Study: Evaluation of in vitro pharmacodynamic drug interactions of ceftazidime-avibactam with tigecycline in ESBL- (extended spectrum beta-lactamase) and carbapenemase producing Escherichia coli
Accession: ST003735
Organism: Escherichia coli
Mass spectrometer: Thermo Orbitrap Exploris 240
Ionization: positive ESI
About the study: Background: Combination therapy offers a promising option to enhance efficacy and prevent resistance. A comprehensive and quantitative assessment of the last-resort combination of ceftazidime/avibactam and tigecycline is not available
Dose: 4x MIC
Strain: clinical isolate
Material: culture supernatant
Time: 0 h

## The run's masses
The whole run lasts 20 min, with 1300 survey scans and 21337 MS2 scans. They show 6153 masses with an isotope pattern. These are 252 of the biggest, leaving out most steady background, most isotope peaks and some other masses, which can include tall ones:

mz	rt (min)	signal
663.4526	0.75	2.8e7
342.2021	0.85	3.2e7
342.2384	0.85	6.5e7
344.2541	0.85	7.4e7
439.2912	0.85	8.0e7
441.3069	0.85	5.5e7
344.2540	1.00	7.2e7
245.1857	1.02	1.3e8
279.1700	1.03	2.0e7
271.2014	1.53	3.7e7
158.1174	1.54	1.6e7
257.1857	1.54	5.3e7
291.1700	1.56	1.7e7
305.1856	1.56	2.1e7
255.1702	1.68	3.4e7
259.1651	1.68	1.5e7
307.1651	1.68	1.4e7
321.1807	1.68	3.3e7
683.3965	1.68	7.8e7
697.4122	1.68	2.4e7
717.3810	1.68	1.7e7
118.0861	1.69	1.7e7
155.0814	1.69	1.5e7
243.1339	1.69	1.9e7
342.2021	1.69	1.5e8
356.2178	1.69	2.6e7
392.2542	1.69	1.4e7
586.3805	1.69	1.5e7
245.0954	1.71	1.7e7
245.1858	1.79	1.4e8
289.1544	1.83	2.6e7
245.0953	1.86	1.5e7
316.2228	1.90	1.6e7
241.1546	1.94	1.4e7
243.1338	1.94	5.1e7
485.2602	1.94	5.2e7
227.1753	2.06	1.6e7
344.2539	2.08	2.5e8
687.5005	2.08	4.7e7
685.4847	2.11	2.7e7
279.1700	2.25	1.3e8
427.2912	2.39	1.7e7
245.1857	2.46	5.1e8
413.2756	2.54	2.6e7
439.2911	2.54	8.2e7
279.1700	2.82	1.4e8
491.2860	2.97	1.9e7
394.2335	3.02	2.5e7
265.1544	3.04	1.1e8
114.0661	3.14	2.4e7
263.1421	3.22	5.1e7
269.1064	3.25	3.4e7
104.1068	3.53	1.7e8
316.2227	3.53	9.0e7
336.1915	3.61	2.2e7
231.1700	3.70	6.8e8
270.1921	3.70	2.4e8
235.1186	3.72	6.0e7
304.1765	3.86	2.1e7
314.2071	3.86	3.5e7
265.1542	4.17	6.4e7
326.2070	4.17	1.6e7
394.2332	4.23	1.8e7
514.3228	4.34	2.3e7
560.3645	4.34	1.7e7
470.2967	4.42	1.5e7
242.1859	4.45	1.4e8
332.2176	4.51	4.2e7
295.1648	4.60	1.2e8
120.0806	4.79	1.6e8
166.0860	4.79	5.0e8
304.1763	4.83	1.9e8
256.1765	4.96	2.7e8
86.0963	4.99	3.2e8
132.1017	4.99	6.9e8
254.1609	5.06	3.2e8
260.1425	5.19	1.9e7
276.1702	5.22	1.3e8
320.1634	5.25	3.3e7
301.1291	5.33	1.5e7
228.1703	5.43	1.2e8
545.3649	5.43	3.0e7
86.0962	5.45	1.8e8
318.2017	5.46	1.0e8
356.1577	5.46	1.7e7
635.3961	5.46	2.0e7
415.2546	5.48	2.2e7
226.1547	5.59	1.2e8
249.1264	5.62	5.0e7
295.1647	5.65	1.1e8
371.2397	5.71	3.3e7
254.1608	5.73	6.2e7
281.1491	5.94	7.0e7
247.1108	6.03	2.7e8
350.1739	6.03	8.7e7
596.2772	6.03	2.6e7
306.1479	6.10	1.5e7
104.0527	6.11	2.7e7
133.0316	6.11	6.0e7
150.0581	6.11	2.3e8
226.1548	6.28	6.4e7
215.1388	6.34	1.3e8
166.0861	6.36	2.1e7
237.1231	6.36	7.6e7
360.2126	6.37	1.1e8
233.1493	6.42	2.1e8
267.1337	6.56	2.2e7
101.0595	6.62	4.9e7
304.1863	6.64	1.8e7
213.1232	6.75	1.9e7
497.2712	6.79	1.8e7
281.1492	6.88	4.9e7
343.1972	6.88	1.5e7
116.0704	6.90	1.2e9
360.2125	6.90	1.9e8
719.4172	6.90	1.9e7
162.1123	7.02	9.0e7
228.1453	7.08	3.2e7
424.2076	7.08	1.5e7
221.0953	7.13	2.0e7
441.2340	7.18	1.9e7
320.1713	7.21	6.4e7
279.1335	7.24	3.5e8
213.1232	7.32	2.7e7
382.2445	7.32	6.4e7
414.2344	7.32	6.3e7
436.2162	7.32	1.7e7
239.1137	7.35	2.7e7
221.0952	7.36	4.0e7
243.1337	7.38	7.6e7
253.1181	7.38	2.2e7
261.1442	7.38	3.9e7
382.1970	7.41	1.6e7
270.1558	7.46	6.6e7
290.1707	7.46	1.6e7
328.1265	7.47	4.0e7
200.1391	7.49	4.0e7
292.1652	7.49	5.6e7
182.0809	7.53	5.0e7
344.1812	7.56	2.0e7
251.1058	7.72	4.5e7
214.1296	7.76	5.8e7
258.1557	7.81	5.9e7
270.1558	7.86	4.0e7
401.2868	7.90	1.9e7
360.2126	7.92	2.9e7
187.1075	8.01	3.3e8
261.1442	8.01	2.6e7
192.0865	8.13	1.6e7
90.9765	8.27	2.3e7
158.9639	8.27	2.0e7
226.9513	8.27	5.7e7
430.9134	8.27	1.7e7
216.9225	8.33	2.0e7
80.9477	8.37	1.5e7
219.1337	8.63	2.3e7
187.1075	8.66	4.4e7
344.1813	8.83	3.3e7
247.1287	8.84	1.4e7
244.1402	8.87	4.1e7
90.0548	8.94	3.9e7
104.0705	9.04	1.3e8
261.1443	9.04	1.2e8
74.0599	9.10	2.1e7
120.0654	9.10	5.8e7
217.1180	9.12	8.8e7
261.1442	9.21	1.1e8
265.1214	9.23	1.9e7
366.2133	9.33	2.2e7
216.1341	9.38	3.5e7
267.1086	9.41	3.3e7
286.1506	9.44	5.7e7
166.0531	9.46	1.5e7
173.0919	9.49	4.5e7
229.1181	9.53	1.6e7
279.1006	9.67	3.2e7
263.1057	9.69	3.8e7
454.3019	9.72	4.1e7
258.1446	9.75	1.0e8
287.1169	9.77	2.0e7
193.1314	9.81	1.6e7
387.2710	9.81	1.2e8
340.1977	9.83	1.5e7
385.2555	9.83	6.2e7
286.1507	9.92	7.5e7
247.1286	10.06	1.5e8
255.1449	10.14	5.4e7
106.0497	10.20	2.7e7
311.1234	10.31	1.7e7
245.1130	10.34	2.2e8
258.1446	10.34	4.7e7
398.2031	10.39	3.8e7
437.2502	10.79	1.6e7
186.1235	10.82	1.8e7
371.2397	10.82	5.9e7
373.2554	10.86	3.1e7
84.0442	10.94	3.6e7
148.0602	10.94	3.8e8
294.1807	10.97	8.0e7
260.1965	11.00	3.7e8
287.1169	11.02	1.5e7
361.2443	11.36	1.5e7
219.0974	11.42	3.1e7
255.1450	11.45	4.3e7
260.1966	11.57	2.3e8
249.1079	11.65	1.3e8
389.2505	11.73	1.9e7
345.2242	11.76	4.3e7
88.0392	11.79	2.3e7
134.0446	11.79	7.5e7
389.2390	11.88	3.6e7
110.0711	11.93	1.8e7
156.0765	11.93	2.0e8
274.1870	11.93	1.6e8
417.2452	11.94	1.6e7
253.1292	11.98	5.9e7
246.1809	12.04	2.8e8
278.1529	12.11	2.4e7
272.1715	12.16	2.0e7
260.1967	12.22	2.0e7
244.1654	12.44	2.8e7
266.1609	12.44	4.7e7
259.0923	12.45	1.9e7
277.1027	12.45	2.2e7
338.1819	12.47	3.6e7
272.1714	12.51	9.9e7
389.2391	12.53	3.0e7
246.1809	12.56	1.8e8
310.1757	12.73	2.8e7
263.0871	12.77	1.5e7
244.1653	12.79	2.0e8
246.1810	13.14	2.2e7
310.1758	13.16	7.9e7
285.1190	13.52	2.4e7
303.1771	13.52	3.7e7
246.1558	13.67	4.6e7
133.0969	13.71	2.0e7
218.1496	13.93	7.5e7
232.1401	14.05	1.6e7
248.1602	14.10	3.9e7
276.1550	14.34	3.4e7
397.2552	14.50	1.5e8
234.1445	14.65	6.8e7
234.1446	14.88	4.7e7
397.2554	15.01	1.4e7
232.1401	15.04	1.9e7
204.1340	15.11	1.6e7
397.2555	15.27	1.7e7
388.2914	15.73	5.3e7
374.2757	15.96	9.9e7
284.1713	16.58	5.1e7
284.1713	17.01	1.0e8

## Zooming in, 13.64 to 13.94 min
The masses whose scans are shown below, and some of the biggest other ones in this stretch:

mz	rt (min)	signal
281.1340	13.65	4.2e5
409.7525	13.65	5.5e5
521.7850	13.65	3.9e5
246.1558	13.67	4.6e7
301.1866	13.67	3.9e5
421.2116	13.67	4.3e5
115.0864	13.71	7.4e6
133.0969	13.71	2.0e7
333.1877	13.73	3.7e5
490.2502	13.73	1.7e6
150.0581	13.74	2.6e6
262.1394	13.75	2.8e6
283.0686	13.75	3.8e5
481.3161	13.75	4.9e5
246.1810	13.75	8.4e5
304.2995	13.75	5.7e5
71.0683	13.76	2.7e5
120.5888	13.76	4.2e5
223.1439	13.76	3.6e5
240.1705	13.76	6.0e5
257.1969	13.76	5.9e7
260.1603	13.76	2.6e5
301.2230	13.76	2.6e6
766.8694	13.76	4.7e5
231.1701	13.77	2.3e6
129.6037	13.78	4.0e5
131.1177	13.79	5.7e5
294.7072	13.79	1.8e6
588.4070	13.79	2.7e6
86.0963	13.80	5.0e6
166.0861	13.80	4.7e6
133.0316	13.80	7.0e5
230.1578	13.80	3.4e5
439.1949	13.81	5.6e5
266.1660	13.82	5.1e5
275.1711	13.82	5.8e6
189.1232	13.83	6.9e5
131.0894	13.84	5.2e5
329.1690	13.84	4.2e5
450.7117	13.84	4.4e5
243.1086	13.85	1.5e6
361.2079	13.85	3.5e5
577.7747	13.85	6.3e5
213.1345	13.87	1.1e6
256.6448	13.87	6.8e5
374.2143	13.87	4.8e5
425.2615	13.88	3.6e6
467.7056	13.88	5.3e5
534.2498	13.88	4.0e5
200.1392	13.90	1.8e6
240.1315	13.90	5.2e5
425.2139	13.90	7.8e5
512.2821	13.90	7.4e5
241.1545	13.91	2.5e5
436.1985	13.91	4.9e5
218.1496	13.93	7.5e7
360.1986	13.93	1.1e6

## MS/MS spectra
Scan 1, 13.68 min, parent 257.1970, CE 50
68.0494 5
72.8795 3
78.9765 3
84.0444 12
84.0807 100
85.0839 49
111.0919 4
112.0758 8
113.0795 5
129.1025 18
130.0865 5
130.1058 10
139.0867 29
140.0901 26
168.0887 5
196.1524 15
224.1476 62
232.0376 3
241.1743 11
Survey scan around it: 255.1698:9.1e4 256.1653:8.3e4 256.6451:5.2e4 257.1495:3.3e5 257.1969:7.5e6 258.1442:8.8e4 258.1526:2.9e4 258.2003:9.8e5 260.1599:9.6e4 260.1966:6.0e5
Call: The ion is C12H25N4O2+. A better scan would help confirm this. Much of the strong signal is not assigned to this ion.

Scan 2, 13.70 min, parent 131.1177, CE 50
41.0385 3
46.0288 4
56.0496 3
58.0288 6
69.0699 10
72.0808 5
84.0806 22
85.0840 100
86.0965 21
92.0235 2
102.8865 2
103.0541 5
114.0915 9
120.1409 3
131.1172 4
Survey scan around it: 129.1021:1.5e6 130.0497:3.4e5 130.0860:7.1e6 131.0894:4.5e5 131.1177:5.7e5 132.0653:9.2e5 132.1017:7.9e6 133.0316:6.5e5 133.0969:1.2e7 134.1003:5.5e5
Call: The ion is C6H15N2O+. Much of the strong signal is not assigned to this ion.

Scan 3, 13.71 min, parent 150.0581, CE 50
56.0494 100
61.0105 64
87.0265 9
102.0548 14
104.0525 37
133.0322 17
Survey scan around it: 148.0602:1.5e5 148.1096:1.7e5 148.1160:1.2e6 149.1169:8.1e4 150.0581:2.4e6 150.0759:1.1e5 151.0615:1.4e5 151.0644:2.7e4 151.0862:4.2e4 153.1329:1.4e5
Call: [M+H]+, C5H11NO2S, S(C)CCC(N)C(=O)O, Methionine [level 2]. Compound class: Organic acids and derivatives > Carboxylic acids and derivatives.
Peaks:
56.0494 = C3H6N+ loss of C2H6O2S
61.0105 = C2H5S+ loss of C3H7NO2
102.0548 = C4H8NO2+ loss of CH4S
104.0525 = C4H10NS+ loss of CH2O2
133.0322 = C5H9O2S+ loss of NH3

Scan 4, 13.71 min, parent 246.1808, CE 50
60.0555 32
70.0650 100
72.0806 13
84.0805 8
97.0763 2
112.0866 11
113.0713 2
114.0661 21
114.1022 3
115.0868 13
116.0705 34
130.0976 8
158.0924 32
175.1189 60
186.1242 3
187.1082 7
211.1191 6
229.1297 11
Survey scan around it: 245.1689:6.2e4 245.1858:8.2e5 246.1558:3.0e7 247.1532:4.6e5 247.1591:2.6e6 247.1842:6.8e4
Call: Ion C11H24N3O3+, likely [M+H]+ of C11H23N3O3; structure open. (p = 0.88) Class: Carboxylic acids and derivatives. The spectrum may be mixed.
Peaks:
70.0650 = C4H8N+ loss of C7H16N2O3
72.0806 = C4H10N+ loss of C7H14N2O3
84.0805 = C5H10N+ loss of C6H14N2O3
112.0866 = C5H10N3+ loss of C6H14O3
114.0661 = C4H8N3O+ loss of C7H16O2
115.0868 = C5H11N2O+ loss of C6H13NO2
116.0705 = C5H10NO2+ loss of C6H14N2O
130.0976 = C5H12N3O+ loss of C6H12O2
158.0924 = C6H12N3O2+ loss of C5H12O
187.1082 = C8H15N2O3+ loss of C3H9N

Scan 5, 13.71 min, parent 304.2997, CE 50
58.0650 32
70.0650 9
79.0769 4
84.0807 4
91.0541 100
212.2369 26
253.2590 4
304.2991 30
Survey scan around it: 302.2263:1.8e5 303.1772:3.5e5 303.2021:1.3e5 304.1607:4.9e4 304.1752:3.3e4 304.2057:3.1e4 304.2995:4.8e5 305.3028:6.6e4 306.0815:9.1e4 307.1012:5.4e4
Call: The ion is C21H38N+. (p = 1.00). Class: Benzene and substituted derivatives.
Peaks:
58.0650 = C3H8N+
70.0650 = C4H8N+
84.0807 = C5H10N+
91.0541 = C7H7+
212.2369 = C14H30N+ loss of C7H8
304.2991 = precursor

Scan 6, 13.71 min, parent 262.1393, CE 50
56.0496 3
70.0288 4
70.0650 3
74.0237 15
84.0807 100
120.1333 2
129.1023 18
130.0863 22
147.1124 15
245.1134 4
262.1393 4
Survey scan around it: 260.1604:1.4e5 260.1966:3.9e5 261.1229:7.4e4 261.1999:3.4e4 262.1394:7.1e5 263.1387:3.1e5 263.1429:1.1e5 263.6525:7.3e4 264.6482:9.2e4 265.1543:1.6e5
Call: Ion C10H20N3O5+, likely [M+H]+ of C10H19N3O5; structure open. (p = 1.00). Class: Carboxylic acids and derivatives.
Peaks:
70.0288 = C3H4NO+ loss of C7H16N2O4
74.0237 = C2H4NO2+ loss of C8H16N2O3
84.0807 = C5H10N+ loss of C5H10N2O5
129.1023 = C6H13N2O+ loss of C4H7NO4
130.0863 = C6H12NO2+ loss of C4H8N2O3
147.1124 = C6H15N2O2+ loss of C4H5NO3
245.1134 = C10H17N2O5+ loss of NH3
262.1393 = precursor
Ranked candidates for C10H19N3O5 [M+H]+:
Aspartylysine, NCCCCC(NC(=O)CC(N)C(=O)O)C(=O)O, p=48%
Alpha-Aspartyl-lysine, NCCCCC(NC(=O)C(N)CC(=O)O)C(=O)O, p=3%
other, p=49%

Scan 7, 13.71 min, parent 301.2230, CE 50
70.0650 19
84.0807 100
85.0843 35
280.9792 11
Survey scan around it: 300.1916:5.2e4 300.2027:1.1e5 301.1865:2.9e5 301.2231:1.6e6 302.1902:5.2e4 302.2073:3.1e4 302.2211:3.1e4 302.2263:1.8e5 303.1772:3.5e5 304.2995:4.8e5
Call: The ion is C14H29N4O3+. Another ion of the same compound would help confirm this. (p = 0.97).
Peaks:
70.0650 = C4H8N+
84.0807 = C5H10N+

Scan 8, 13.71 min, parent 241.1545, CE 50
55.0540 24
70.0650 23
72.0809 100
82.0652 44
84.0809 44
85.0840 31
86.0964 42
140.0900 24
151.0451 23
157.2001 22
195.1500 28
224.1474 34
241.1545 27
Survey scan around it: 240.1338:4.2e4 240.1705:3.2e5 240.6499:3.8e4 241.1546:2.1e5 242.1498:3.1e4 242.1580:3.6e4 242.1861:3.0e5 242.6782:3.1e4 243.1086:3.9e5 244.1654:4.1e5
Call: Ion C12H21N2O3+, likely [M+H]+ of C12H20N2O3; structure open. (p = 0.93). Class: Carboxylic acids and derivatives.
Peaks:
55.0540 = C4H7+ loss of C8H14N2O3
70.0650 = C4H8N+ loss of C8H13NO3
72.0809 = C4H10N+ loss of C8H11NO3
82.0652 = C5H8N+ loss of C7H13NO3
84.0809 = C5H10N+ loss of C7H11NO3
86.0964 = C5H12N+ loss of C7H9NO3
195.1500 = C11H19N2O+ loss of CH2O2
241.1545 = precursor

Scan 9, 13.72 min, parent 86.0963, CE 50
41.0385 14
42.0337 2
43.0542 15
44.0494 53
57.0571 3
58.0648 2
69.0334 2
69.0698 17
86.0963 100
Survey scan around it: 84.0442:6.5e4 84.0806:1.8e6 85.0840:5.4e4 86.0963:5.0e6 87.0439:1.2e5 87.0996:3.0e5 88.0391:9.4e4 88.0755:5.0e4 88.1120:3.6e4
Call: The ion is C5H12N+. May be an in-source fragment. (p = 1.00).
Peaks:
41.0385 = C3H5+ loss of C2H7N
43.0542 = C3H7+ loss of C2H5N
44.0494 = C2H6N+ loss of C3H6
69.0698 = C5H9+ loss of NH3
86.0963 = precursor

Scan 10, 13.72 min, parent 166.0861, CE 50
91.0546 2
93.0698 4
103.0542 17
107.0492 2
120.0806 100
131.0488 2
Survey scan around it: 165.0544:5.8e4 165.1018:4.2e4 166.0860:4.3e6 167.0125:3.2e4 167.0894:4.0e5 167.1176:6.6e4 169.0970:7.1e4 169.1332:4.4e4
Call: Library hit: Phenylalanine; C9H11NO2; [M+H]+; NC(Cc1ccccc1)C(=O)O.
Peaks:
91.0546 = C7H7+ loss of C2H5NO2
93.0698 = C7H9+ loss of C2H3NO2
103.0542 = C8H7+ loss of CH5NO2
107.0492 = C7H7O+ loss of C2H5NO
120.0806 = C8H10N+ loss of CH2O2
131.0488 = C9H7O+ loss of H2O + NH3

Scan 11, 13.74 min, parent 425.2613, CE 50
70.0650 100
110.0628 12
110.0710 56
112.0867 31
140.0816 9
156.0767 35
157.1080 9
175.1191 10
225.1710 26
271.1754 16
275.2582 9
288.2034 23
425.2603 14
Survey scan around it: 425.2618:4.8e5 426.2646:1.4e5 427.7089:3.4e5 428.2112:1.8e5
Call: Tentatively CC(C)CC(NC(=O)C(N)CCCN=C(N)N)C(=O)NC(Cc1cnc[nH]1)C(=O)O or a related isomer (C18H32N8O4, [M+H]+). (p = 0.52).
Peaks:
70.0650 = C4H8N+
110.0710 = C5H8N3+
112.0867 = C5H10N3+
140.0816 = C6H10N3O+
156.0767 = C6H10N3O2+
157.1080 = C6H13N4O+
175.1191 = C6H15N4O2+
225.1710 = C11H21N4O+
271.1754 = C12H23N4O3+ loss of C6H10N4O
288.2034 = C12H26N5O3+ loss of C6H7N3O
425.2603 = precursor
Ranked candidates for C18H32N8O4 [M+H]+:
CC(C)CC(NC(=O)C(N)CCCN=C(N)N)C(=O)NC(Cc1cnc[nH]1)C(=O)O, p=13%
CCC(C)C(NC(=O)C(N)CCCN=C(N)N)C(=O)NC(Cc1cnc[nH]1)C(=O)O, p=6%
other, p=81%

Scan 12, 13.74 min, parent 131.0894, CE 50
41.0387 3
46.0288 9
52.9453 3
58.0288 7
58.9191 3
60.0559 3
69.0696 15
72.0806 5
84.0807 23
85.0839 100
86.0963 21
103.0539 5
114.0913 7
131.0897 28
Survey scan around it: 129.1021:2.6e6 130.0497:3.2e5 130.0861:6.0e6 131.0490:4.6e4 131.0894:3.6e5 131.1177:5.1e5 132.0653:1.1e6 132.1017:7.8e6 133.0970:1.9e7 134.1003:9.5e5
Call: The ion is C6H12NO2+. The selected precursor is its M+1 isotope peak. The spectrum may be mixed.

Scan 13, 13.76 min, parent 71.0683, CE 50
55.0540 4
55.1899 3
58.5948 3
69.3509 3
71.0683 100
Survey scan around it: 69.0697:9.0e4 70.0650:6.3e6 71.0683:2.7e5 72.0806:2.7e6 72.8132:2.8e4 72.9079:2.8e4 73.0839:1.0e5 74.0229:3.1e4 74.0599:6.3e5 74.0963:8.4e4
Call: The ion is C4H8N+. The selected precursor is its M+1 isotope peak.

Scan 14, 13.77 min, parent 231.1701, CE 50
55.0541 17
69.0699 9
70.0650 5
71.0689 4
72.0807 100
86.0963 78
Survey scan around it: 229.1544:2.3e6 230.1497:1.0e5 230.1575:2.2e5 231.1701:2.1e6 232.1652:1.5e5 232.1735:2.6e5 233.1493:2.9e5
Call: Tentatively ValylIsoleucine, CCC(C)C(NC(=O)C(N)C(C)C)C(=O)O or a related isomer (C11H22N2O3, [M+H]+). (p = 0.55).
Peaks:
55.0541 = C4H7+ loss of C7H16N2O3
69.0699 = C5H9+ loss of C6H14N2O3
70.0650 = C4H8N+ loss of C7H15NO3
72.0807 = C4H10N+ loss of C7H13NO3
86.0963 = C5H12N+ loss of C6H11NO3

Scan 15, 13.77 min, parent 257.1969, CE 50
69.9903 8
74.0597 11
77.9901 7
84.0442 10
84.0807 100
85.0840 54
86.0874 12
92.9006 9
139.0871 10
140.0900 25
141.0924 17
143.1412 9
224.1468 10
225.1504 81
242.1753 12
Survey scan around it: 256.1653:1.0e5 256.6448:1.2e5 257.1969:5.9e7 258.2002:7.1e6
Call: The ion is C12H25N4O2+. A better scan would help confirm this. Much of the strong signal is not assigned to this ion.

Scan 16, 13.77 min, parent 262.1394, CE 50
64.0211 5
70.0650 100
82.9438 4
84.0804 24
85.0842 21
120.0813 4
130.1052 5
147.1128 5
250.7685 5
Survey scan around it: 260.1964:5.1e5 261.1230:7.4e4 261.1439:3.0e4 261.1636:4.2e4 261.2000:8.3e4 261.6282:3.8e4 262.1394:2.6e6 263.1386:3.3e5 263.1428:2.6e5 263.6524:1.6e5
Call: Ion C10H20N3O5+, likely [M+H]+ of C10H19N3O5; structure open. (p = 0.85).
Peaks:
70.0650 = C4H8N+ loss of C6H12N2O5
84.0804 = C5H10N+ loss of C5H10N2O5
120.0813 = C8H10N+
147.1128 = C6H15N2O2+ loss of C4H5NO3
Ranked candidates for C10H19N3O5 [M+H]+:
N5-((S)-4-Amino-1-carboxybutyl)-glutamine, NCCCC(NC(=O)CCC(N)C(=O)O)C(=O)O, p=6%
NC(CCCNC(=O)CCC(N)C(=O)O)C(=O)O, p=4%
other, p=90%

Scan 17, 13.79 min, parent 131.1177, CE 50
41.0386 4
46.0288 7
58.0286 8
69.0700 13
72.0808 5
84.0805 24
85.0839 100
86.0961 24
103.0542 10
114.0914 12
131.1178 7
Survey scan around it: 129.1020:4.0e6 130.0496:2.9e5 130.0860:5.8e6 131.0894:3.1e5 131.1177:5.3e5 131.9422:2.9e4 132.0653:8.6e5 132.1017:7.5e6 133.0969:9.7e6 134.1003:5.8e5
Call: The ion is C6H15N2O+. Much of the strong signal is not assigned to this ion.

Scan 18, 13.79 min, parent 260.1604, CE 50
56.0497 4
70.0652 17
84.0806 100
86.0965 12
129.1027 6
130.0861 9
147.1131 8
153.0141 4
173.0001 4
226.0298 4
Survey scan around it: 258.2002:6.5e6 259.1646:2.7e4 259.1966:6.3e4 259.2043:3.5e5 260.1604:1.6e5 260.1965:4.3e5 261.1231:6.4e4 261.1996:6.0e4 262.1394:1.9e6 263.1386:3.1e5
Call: Ion C11H22N3O4+, likely [M+H]+ of C11H21N3O4; structure open. (p = 0.82) The spectrum may be mixed.
Peaks:
56.0497 = C3H6N+
70.0652 = C4H8N+ loss of C7H14N2O4
84.0806 = C5H10N+ loss of C6H12N2O4
86.0965 = C5H12N+ loss of C6H10N2O4
129.1027 = C6H13N2O+ loss of C5H9NO3
130.0861 = C6H12NO2+ loss of C5H10N2O2
147.1131 = C6H15N2O2+ loss of C5H7NO2

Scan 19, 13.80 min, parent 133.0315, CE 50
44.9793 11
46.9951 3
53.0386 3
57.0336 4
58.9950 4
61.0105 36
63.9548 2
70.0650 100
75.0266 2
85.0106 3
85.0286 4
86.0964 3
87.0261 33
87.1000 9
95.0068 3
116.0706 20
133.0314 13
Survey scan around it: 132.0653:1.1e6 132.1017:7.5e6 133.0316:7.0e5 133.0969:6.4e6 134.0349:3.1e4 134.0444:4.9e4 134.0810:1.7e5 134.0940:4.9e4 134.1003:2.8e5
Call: Losses from the precursor: CH2O2 to 87.0261. The spectrum may be mixed.

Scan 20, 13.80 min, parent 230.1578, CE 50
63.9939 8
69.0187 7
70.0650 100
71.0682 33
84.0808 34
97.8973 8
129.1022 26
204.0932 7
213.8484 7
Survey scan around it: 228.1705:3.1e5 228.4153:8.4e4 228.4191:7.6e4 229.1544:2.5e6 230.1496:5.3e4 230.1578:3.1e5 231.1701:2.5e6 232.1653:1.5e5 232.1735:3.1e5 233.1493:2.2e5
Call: The ion is C11H21N2O3+. The selected precursor is its M+1 isotope peak. (p = 0.94)

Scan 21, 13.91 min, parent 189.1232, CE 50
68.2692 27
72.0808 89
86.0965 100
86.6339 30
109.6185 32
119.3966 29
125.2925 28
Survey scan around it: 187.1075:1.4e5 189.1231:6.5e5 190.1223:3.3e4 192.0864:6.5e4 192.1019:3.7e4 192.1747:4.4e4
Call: The ion is C8H17N2O3+. (p = 1.00). Class: Carboxylic acids and derivatives. May be an in-source fragment.
Peaks:
72.0808 = C4H10N+ loss of C4H7NO3
86.0965 = C5H12N+ loss of C3H5NO3

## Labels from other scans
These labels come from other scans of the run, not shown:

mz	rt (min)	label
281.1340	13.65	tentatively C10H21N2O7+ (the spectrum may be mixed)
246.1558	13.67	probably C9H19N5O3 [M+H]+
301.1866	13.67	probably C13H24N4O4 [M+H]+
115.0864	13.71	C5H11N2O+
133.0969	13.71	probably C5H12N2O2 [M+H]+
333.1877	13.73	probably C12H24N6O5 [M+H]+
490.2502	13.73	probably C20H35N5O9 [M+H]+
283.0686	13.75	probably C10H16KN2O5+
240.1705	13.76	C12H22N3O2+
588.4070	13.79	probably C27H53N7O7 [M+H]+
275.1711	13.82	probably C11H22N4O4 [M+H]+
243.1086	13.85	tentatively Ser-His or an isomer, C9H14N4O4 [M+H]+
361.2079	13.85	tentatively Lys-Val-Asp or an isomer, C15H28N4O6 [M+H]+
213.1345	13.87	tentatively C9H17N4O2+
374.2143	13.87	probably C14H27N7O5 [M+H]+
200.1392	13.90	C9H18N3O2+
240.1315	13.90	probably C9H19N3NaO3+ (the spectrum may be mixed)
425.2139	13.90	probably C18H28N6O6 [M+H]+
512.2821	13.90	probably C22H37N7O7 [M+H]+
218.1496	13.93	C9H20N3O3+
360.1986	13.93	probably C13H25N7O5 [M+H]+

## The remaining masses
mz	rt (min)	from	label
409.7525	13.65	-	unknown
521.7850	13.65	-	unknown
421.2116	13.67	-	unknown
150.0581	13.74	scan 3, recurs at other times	putatively Methionine, C5H11NO2S [M+H]+ (perhaps background, or a peak's tail)
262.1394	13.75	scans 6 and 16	probably C10H19N3O5 [M+H]+
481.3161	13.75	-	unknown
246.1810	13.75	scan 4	probably C11H23N3O3 [M+H]+ (the spectrum may be mixed)
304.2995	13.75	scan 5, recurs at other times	C21H38N+ (perhaps background, or a peak's tail)
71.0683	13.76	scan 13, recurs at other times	perhaps an isotope peak of C4H8N+ (perhaps background, or a peak's tail)
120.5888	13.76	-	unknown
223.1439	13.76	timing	probably [M+H-NH3]+ of the molecule that gives 240.1705 (C12H21N3O2)
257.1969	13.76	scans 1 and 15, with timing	probably [M+NH4]+ of the molecule that gives 240.1705 (C12H21N3O2)
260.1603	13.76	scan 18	probably C11H21N3O4 [M+H]+ (the spectrum may be mixed)
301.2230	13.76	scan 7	probably C14H29N4O3+
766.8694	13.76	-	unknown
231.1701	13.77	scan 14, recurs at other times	tentatively ValylIsoleucine or an isomer, C11H22N2O3 [M+H]+ (perhaps background, or a peak's tail)
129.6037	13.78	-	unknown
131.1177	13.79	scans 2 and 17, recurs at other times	probably C6H15N2O+ (the spectrum may be mixed) (perhaps background, or a peak's tail)
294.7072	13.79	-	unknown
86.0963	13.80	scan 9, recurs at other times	C5H12N+ (perhaps background, or a peak's tail)
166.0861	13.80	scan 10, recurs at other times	putatively Phenylalanine, C9H11NO2 [M+H]+ (perhaps background, or a peak's tail)
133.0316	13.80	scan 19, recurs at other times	unknown (perhaps background, or a peak's tail)
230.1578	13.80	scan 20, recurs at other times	perhaps an isotope peak of C11H21N2O3+ (perhaps background, or a peak's tail)
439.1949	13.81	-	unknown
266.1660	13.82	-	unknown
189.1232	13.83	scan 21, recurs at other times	C8H17N2O3+ (perhaps background, or a peak's tail)
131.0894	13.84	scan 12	perhaps an isotope peak of C6H12NO2+
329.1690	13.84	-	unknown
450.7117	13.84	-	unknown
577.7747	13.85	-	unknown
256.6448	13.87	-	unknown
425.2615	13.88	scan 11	tentatively CC(C)CC(NC(=O)C(N)CCCN=C(N)N)C(=O)NC(Cc1cnc[nH]1)C(=O)O or an isomer, C18H32N8O4 [M+H]+
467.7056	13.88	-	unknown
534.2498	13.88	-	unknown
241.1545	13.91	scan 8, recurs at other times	probably C12H20N2O3 [M+H]+ (perhaps background, or a peak's tail)
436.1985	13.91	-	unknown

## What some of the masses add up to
- At 13.76 min, 3 masses probably come from one molecule, C12H21N3O2: 240.1705 [M+H]+, 257.1969 [M+NH4]+ and 223.1439 [M+H-NH3]+.